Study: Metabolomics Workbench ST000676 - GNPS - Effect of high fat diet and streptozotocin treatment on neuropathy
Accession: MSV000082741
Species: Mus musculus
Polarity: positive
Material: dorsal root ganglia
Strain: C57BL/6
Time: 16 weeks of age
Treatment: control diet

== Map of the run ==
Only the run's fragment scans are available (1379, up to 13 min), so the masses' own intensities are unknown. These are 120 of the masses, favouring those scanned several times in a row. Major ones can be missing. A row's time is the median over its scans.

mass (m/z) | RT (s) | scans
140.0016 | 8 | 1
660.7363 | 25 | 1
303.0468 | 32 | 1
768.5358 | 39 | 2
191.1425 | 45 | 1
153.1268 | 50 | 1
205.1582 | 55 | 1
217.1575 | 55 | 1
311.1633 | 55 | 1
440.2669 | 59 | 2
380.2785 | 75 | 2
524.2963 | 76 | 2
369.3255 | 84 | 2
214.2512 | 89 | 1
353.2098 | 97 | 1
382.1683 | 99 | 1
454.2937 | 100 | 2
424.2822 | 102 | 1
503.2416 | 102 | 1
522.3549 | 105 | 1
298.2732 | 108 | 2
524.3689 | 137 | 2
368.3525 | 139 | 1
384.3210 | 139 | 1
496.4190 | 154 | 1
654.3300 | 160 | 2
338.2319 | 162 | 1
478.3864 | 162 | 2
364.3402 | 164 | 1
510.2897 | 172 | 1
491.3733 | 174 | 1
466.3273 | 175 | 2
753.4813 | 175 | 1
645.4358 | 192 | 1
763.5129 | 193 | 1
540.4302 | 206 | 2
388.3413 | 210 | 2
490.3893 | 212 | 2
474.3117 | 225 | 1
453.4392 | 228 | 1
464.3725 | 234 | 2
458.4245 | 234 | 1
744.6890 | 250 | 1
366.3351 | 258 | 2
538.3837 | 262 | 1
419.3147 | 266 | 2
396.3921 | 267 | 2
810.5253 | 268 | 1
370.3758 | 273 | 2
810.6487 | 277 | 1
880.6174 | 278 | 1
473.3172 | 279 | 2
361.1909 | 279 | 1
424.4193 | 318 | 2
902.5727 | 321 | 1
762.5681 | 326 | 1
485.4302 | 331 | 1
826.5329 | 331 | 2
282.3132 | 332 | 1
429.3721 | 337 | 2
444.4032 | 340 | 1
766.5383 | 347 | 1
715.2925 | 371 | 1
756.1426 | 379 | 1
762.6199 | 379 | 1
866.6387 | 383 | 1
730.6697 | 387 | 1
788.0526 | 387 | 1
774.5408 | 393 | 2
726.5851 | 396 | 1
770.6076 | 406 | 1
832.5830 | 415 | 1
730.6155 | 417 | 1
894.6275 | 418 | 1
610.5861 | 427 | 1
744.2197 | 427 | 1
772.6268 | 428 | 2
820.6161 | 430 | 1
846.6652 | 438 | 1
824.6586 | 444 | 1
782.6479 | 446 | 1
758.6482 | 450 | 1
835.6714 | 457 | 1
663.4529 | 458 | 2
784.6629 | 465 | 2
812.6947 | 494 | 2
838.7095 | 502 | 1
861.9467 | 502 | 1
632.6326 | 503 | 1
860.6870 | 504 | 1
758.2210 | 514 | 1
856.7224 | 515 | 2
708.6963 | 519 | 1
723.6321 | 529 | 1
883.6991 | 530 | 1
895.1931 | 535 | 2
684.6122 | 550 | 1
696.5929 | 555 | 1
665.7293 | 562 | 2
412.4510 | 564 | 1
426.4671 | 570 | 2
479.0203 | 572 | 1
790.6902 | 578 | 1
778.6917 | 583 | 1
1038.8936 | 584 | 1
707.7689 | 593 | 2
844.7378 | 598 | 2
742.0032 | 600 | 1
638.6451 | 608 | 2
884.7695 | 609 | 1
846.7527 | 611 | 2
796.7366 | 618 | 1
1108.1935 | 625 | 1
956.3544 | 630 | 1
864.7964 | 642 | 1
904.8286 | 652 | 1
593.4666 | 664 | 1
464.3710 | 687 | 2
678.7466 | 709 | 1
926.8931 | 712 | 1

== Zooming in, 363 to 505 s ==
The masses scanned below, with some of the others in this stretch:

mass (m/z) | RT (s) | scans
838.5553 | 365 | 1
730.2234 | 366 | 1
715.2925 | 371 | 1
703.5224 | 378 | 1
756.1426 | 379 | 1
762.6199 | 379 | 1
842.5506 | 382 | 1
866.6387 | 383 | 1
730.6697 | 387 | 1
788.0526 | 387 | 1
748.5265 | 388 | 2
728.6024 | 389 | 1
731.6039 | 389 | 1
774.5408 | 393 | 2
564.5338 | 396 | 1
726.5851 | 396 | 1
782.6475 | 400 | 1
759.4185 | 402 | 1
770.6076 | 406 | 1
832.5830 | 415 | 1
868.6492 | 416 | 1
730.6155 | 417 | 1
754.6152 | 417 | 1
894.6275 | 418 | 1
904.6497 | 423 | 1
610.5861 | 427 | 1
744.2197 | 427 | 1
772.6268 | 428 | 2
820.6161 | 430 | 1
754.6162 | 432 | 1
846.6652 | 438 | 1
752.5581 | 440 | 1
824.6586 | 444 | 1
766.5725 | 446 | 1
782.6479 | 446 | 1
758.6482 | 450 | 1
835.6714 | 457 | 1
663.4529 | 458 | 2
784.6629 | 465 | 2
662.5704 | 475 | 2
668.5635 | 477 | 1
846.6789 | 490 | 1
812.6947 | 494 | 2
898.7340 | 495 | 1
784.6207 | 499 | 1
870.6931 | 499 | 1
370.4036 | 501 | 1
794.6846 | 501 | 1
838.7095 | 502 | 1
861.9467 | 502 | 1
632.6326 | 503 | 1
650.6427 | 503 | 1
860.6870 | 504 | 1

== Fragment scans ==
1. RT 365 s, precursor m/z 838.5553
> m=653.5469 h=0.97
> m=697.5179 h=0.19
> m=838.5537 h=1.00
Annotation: PS 40:5, C46H80NO10P, [M+H]+; phosphatidylserine by its class-specific fragments. Only the total of carbons and double bonds is known.
Peaks: m/z 697.5179 C40H74O7P+ | m/z 838.5537 C46H81NO10P+ (precursor)

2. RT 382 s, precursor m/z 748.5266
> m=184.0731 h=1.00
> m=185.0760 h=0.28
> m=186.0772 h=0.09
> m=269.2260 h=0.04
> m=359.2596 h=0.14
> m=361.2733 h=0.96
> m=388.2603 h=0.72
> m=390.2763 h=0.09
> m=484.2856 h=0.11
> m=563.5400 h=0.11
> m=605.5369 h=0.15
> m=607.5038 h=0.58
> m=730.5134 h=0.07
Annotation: Ion formula C43H75NO7P+; adduct and structure open. Class: Glycerophospholipids.
Peaks: m/z 184.0731 C5H15NO4P+ | m/z 361.2733 C23H37O3+ | m/z 388.2603 C20H39NO4P+ | m/z 390.2763 C20H41NO4P+ | m/z 563.5400 C37H71O3+ | m/z 730.5134 C43H73NO6P+ loss of H2O

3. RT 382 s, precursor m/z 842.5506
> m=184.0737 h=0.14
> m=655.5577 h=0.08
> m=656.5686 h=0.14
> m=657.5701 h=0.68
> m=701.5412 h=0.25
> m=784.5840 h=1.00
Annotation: Ion formula probably C43H82NNaO11P+. Another ion of the same compound would help confirm this.

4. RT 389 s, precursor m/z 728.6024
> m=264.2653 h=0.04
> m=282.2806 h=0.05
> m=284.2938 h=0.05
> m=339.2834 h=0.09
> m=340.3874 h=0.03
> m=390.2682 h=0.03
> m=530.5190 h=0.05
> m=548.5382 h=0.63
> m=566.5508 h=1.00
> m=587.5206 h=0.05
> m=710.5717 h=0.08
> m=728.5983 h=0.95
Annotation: [M+H]+ of HexCer 36:1;O2, C42H81NO8.
Peaks: m/z 284.2938 C18H38NO+ | m/z 548.5382 C36H70NO2+ | m/z 566.5508 C36H72NO3+ | m/z 728.5983 C42H82NO8+ (precursor)

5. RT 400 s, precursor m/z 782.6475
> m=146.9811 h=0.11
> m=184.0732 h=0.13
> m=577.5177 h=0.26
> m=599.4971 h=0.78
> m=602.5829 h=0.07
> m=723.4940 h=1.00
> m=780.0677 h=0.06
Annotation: Ion formula probably C46H88NO8+.

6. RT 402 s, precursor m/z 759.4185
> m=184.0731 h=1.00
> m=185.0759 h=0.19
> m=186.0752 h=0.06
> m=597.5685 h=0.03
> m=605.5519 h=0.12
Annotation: Ranked ion formulas (unconfirmed): C42H60N2NaO9+ 0.09.

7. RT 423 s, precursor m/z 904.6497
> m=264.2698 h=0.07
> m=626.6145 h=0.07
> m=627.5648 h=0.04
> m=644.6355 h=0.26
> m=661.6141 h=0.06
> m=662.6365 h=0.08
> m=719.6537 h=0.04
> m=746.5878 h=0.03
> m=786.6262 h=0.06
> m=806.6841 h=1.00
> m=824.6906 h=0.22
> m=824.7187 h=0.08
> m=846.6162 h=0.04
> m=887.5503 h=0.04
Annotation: A weak lead: SHexCer 43:2;O2, C49H93NO11S, [M+H]+.
Peaks: m/z 264.2698 C18H34N+ | m/z 644.6355 C43H82NO2+ | m/z 661.6141 C43H81O4+ | m/z 719.6537 C46H87O5+ | m/z 806.6841 C49H92NO7+ loss of H2O4S

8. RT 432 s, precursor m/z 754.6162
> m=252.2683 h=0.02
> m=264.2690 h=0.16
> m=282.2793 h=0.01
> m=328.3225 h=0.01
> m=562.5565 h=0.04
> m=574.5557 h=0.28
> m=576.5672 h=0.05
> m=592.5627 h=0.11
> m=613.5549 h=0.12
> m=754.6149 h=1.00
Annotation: Fragments are those of a hexosylceramide. Mass fits HexCer 18:1;O2/20:1, C44H83NO8, as [M+H]+.
Peaks: m/z 252.2683 C17H34N+ | m/z 264.2690 C18H34N+ | m/z 328.3225 C20H42NO2+ | m/z 562.5565 C37H72NO2+ | m/z 574.5557 C38H72NO2+ | m/z 592.5627 C38H74NO3+ | m/z 613.5549 C41H73O3+ | m/z 754.6149 C44H84NO8+ (precursor)

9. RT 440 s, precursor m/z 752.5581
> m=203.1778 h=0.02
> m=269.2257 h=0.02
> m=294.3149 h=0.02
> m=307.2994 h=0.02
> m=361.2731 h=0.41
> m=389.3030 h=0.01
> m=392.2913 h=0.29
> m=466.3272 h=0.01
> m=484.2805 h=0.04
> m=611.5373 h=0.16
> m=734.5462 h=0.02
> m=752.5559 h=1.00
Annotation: [M+H]+ of PE O-38:5, C43H78NO7P.
Peaks: m/z 294.3149 C20H40N+ | m/z 307.2994 C21H39O+ | m/z 361.2731 C23H37O3+ | m/z 392.2913 C20H43NO4P+ | m/z 484.2805 C25H43NO6P+ | m/z 611.5373 C41H71O3+ | m/z 734.5462 C43H77NO6P+ loss of H2O | m/z 752.5559 C43H79NO7P+ (precursor)

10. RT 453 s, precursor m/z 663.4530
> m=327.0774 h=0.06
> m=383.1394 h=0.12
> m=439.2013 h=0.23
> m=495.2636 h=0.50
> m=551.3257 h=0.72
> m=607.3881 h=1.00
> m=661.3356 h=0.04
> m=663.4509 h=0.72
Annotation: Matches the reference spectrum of Tris(2,4-di-tert-butylphenyl)phosphate. Formula C42H63O4P, ion [M+H]+, structure CC(C)(C)c1ccc(OP(=O)(Oc2ccc(C(C)(C)C)cc2C(C)(C)C)Oc2ccc(C(C)(C)C)cc2C(C)(C)C)c(C(C)(C)C)c1.
Peaks: m/z 383.1394 C22H24O4P+ | m/z 439.2013 C26H32O4P+ | m/z 495.2636 C30H40O4P+ | m/z 551.3257 C34H48O4P+ | m/z 607.3881 C38H56O4P+ loss of C4H8 | m/z 663.4509 C42H64O4P+ (precursor)

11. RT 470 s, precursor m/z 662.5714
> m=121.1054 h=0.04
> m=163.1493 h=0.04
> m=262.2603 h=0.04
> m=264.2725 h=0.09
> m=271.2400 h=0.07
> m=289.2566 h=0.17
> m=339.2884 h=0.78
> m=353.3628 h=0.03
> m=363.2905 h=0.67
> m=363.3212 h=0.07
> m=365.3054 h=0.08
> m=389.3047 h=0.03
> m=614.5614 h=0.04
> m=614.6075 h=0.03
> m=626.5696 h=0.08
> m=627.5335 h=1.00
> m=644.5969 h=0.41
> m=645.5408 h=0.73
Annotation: Lipid: DG 18:1_20:3 (C41H72O5, [M+NH4]+).
Peaks: m/z 339.2884 C21H39O3+ | m/z 363.2905 C23H39O3+ | m/z 365.3054 C23H41O3+ | m/z 627.5335 C41H71O4+ loss of H2O + NH3

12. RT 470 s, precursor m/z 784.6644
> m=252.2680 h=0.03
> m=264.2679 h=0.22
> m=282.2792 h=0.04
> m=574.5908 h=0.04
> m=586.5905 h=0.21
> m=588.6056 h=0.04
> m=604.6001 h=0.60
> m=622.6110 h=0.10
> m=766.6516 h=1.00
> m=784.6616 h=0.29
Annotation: C46H90NO8+; most likely C46H89NO8 as [M+H]+. No structure assigned. Class: Sphingolipids.
Peaks: m/z 264.2679 C18H34N+ | m/z 282.2792 C18H36NO+ | m/z 586.5905 C40H76NO+ | m/z 604.6001 C40H78NO2+ | m/z 622.6110 C40H80NO3+ | m/z 766.6516 C46H88NO7+ loss of H2O | m/z 784.6616 C46H90NO8+ (precursor)

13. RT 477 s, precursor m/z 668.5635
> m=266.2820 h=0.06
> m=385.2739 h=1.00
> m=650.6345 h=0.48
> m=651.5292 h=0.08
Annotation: Ion formula probably C43H74NO4+.
Peaks: m/z 385.2739 C25H37O3+

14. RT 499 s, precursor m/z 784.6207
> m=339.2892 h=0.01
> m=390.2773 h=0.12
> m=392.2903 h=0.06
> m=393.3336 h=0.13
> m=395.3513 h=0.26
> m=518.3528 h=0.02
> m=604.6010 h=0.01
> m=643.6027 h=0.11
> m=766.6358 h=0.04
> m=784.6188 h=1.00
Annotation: C45H87NO7P+; most likely C45H86NO7P as [M+H]+. No structure assigned. Class: Glycerophospholipids.
Peaks: m/z 392.2903 C20H43NO4P+ | m/z 395.3513 C25H47O3+ | m/z 604.6010 C40H78NO2+ | m/z 643.6027 C43H79O3+ | m/z 784.6188 C45H87NO7P+ (precursor)

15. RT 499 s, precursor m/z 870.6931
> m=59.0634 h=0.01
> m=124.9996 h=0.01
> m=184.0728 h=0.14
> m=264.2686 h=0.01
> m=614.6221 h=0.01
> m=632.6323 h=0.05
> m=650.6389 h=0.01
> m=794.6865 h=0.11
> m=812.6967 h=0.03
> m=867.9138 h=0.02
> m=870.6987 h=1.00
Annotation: Level 3: PC 42:2 | C50H96NO8P | [M+H]+. Only the total of carbons and double bonds is known.
Peaks: m/z 184.0728 C5H15NO4P+ | m/z 264.2686 C18H34N+ | m/z 614.6221 C42H80NO+ | m/z 632.6323 C42H82NO2+ | m/z 870.6987 C50H97NO8P+ (precursor)

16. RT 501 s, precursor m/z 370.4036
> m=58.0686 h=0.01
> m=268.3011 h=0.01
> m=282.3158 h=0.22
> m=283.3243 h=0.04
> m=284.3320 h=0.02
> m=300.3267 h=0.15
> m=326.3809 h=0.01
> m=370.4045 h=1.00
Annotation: Ion formula C24H52NO+; adduct and structure open.
Peaks: m/z 282.3158 C19H40N+ loss of C5H12O | m/z 284.3320 C19H42N+ loss of C5H10O | m/z 300.3267 C19H42NO+ loss of C5H10 | m/z 370.4045 C24H52NO+ (precursor)

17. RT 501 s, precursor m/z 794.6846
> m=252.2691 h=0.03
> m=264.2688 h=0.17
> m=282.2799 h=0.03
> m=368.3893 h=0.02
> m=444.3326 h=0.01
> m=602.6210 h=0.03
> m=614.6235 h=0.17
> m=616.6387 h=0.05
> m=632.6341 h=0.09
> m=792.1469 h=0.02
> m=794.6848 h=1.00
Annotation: C48H92NO7+; most likely C48H93NO8 as [M+H-H2O]+. No structure assigned.
Peaks: m/z 252.2691 C17H34N+ | m/z 264.2688 C18H34N+ | m/z 282.2799 C18H36NO+ | m/z 368.3893 C24H50NO+ | m/z 444.3326 C24H46NO6+ | m/z 602.6210 C41H80NO+ | m/z 614.6235 C42H80NO+ | m/z 616.6387 C42H82NO+ | m/z 632.6341 C42H82NO2+ | m/z 794.6848 C48H92NO7+ (precursor)

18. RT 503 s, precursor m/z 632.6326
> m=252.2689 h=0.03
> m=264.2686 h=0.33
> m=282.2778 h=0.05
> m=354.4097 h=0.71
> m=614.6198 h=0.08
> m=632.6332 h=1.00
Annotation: Ion formula C42H82NO2+; adduct and structure open. Class: Sphingolipids.
Peaks: m/z 252.2689 C17H34N+ | m/z 264.2686 C18H34N+ | m/z 282.2778 C18H36NO+ | m/z 354.4097 C24H52N+ | m/z 614.6198 C42H80NO+ loss of H2O | m/z 632.6332 C42H82NO2+ (precursor)

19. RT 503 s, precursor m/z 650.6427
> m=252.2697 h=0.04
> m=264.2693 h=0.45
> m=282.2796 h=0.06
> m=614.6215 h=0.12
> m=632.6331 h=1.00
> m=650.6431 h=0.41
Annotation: Lipid: Cer 18:1;O2/24:0 (C42H83NO3, [M+H]+).
Peaks: m/z 264.2693 C18H34N+ | m/z 282.2796 C18H36NO+ | m/z 614.6215 C42H80NO+ loss of 2 H2O | m/z 632.6331 C42H82NO2+ loss of H2O | m/z 650.6431 C42H84NO3+ (precursor)

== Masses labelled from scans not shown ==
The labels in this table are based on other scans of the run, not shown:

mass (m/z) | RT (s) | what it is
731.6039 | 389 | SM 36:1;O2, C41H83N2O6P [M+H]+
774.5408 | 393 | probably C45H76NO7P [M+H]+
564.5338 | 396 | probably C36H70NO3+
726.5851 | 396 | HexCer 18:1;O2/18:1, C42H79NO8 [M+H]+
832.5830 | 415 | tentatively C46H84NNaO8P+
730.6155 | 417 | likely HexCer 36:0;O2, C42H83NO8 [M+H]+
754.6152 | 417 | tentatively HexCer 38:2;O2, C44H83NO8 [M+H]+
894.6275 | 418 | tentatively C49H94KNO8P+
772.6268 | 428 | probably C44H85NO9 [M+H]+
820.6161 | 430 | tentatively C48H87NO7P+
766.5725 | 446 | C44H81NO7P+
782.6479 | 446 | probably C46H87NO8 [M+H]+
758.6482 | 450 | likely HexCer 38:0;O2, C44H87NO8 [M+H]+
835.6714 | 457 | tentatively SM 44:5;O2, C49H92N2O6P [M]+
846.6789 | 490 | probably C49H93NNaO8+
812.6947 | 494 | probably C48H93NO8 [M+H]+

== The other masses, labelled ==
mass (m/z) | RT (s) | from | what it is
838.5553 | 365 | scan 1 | PS 40:5, C46H80NO10P [M+H]+
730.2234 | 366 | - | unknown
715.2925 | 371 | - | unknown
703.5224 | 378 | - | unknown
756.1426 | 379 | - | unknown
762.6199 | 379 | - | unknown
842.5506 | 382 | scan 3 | tentatively C43H82NNaO11P+
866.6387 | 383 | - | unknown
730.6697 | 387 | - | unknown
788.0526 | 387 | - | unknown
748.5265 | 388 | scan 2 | C43H75NO7P+
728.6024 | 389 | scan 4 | HexCer 36:1;O2, C42H81NO8 [M+H]+
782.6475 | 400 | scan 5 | tentatively C46H88NO8+
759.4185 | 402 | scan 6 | unknown
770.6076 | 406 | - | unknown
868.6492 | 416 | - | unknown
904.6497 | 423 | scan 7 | tentatively SHexCer 43:2;O2, C49H93NO11S [M+H]+
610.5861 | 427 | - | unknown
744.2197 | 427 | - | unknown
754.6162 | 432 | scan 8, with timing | HexCer 18:1;O2/20:1, C44H83NO8 [M+H]+, though it may just be [M+H-H2O]+ of the molecule that gives 772.6268 (C44H85NO9)
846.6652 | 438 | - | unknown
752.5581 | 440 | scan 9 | PE O-38:5, C43H78NO7P [M+H]+
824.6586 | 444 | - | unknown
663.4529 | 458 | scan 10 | putatively Tris(2,4-di-tert-butylphenyl)phosphate, C42H63O4P [M+H]+, usually a lab contaminant
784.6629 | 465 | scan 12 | probably C46H89NO8 [M+H]+
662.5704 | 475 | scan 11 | DG 18:1_20:3, C41H72O5 [M+NH4]+
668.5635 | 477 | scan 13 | tentatively C43H74NO4+
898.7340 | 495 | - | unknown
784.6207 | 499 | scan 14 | probably C45H86NO7P [M+H]+
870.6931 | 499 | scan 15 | PC 42:2, C50H96NO8P [M+H]+
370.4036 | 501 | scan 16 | C24H52NO+
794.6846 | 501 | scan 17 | probably C48H93NO8 [M+H-H2O]+
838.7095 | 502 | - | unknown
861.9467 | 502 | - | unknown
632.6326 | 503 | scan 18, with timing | probably [M+H-H2O]+ of the molecule that gives 650.6427 (Cer 18:1;O2/24:0)
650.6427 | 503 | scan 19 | Cer 18:1;O2/24:0, C42H83NO3 [M+H]+
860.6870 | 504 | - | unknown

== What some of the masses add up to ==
- At 503 s, 2 masses probably come from one molecule, Cer 18:1;O2/24:0 (C42H83NO3): 650.6427 [M+H]+ and 632.6326 [M+H-H2O]+.